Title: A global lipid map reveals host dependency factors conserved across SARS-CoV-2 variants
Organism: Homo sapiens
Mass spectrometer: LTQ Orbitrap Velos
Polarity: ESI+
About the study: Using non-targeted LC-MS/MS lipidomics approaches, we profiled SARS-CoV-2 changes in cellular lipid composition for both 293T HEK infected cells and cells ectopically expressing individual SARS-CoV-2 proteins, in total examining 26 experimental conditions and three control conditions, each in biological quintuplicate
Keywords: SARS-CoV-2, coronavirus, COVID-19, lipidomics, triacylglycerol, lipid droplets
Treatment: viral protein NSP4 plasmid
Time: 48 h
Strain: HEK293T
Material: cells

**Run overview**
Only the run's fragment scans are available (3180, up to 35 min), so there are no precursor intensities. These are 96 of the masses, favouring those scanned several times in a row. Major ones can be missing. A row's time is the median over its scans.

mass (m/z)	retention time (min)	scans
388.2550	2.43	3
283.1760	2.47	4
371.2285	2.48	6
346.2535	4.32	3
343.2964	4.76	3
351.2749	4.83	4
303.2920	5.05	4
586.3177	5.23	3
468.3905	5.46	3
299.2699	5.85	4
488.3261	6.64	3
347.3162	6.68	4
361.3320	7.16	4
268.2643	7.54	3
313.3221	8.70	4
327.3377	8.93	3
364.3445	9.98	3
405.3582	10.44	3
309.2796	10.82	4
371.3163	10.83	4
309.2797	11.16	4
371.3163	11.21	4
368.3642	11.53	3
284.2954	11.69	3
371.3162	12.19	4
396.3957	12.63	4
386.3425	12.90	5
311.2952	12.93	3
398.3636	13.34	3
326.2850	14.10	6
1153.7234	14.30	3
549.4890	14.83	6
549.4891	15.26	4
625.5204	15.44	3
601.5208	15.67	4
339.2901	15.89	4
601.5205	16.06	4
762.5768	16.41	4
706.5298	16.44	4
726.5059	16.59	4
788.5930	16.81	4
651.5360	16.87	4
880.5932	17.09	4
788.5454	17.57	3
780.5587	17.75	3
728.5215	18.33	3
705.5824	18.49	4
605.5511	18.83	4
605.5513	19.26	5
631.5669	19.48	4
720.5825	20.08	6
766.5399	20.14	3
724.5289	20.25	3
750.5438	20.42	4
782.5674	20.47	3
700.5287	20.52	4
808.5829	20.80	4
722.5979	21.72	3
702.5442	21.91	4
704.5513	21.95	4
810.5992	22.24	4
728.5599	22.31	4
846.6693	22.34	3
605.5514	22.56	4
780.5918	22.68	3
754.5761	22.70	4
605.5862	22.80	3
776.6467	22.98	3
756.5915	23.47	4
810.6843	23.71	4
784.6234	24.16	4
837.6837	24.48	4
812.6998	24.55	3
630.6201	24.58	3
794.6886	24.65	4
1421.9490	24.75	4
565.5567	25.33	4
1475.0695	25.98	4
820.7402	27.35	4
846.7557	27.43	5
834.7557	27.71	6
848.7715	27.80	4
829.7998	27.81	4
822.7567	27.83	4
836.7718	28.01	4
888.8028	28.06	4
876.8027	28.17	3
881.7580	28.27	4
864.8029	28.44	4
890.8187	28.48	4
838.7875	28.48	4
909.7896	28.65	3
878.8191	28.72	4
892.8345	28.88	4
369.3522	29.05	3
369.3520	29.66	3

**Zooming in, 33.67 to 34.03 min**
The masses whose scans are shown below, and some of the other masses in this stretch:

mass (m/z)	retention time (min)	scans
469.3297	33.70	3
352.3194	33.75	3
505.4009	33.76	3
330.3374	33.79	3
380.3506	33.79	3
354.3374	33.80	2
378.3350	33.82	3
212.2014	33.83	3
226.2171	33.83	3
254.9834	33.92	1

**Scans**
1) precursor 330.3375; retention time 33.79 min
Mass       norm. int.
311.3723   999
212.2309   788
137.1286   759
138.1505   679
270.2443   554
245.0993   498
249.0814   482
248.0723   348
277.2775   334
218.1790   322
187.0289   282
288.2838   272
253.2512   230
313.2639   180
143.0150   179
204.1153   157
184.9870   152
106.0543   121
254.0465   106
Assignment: Tentative composition C20H44NO2+. Much of the strong signal is not assigned to this ion.

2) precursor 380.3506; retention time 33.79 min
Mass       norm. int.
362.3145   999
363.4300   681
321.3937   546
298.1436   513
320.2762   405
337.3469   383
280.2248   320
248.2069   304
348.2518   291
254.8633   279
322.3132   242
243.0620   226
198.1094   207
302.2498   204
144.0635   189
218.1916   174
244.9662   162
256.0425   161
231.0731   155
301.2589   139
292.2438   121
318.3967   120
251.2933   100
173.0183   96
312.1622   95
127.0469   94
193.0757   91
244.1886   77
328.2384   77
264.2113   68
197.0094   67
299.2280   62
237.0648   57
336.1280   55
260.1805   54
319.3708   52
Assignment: Tentative composition C22H47NNaO2+. Another ion of the same compound would help confirm this.

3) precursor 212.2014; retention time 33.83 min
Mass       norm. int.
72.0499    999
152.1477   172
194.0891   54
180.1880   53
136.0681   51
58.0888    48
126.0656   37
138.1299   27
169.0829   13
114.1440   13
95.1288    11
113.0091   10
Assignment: The ion is C13H26NO+. This scan alone may not settle the call. Much of the strong signal is not assigned to this ion.

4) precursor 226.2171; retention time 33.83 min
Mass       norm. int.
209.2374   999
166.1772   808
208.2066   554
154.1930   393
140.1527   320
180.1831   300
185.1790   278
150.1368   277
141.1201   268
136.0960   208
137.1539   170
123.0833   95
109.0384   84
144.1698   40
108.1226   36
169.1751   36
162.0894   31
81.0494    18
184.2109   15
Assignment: Tentative composition C14H28NO+. This scan alone may not settle the call. Much of the strong signal is not assigned to this ion.

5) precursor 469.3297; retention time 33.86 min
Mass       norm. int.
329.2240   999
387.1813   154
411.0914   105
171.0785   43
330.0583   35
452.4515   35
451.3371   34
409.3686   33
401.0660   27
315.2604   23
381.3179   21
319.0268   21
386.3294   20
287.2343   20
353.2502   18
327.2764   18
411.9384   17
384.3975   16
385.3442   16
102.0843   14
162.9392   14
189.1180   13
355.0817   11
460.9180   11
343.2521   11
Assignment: Tentative composition C28H46NaO4+. This scan alone may not settle the call.

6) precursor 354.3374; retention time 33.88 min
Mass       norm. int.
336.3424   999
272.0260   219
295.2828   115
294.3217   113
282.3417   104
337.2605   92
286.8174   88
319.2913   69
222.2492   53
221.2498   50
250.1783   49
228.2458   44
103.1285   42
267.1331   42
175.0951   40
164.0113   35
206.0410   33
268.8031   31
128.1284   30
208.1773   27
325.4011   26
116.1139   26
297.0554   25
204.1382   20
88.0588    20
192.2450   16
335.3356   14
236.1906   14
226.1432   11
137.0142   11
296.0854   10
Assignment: Tentative composition C22H44NO2+. Much of the strong signal is not assigned to this ion.

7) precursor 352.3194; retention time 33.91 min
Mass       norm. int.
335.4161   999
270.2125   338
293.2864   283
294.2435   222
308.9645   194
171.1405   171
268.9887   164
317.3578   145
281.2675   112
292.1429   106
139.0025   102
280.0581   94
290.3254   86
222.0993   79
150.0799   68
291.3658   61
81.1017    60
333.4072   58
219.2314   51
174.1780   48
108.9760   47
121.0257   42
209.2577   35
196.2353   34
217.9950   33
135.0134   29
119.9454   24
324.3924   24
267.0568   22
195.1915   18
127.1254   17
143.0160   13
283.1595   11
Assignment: Tentative composition C20H43NNaO2+. Another ion of the same compound would help confirm this. Much of the strong signal is not assigned to this ion.

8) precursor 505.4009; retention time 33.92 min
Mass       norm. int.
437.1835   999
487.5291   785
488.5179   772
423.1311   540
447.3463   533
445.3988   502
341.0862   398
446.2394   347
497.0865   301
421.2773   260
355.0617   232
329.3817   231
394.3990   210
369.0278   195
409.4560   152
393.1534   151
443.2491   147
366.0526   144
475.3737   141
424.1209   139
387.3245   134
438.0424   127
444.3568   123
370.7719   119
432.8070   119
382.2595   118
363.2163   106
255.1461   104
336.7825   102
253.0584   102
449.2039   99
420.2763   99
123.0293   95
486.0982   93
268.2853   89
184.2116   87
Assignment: Tentative composition C30H53N2O4+. This scan alone may not settle the call. Much of the strong signal is not assigned to this ion.

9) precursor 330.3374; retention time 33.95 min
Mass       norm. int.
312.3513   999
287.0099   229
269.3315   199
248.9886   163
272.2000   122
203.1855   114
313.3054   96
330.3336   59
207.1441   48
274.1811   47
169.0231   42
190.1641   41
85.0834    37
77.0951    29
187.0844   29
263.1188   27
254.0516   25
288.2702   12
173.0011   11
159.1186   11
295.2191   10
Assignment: Tentative composition C20H44NO2+. Much of the strong signal is not assigned to this ion.

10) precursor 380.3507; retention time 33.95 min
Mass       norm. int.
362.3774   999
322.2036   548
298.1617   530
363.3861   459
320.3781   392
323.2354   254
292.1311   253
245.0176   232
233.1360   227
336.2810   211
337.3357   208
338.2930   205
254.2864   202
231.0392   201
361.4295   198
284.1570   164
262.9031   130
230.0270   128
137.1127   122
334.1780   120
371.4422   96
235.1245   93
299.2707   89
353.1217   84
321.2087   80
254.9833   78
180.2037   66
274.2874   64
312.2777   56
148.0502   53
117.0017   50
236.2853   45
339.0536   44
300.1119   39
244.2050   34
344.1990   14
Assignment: Tentative composition C22H47NNaO2+. Another ion of the same compound would help confirm this. Much of the strong signal is not assigned to this ion.

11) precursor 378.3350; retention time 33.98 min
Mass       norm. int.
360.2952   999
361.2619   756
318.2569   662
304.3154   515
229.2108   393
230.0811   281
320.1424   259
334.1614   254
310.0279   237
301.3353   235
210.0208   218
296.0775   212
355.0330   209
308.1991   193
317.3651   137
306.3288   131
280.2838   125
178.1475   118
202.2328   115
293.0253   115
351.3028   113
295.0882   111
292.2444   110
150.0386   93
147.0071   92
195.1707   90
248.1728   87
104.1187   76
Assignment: The ion is C22H45NNaO2+. Another ion of the same compound would help confirm this. Much of the strong signal is not assigned to this ion.

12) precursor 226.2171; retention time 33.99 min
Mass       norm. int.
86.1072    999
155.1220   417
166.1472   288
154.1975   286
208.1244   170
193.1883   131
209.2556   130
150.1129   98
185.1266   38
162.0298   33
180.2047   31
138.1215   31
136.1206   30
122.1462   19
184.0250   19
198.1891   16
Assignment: Tentative composition C14H28NO+. This scan alone may not settle the call. Much of the strong signal is not assigned to this ion.

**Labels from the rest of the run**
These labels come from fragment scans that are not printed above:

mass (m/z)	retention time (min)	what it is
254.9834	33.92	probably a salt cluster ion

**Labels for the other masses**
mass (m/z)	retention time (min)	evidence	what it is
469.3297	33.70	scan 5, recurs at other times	tentatively C28H46NaO4+ (perhaps background, or a peak's tail)
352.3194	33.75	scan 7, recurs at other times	tentatively C20H43NNaO2+ (the spectrum may be mixed) (perhaps background, or a peak's tail)
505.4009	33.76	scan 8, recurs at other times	tentatively C30H53N2O4+ (the spectrum may be mixed) (perhaps background, or a peak's tail)
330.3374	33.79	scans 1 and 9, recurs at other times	tentatively C20H44NO2+ (the spectrum may be mixed) (perhaps background, or a peak's tail)
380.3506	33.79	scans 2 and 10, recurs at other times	tentatively C22H47NNaO2+ (perhaps background, or a peak's tail)
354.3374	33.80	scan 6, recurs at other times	tentatively C22H44NO2+ (the spectrum may be mixed) (perhaps background, or a peak's tail)
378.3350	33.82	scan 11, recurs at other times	probably C22H45NNaO2+ (the spectrum may be mixed) (perhaps background, or a peak's tail)
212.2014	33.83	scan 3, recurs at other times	probably C13H26NO+ (the spectrum may be mixed) (perhaps background, or a peak's tail)
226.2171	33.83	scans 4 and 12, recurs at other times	tentatively C14H28NO+ (the spectrum may be mixed) (perhaps background, or a peak's tail)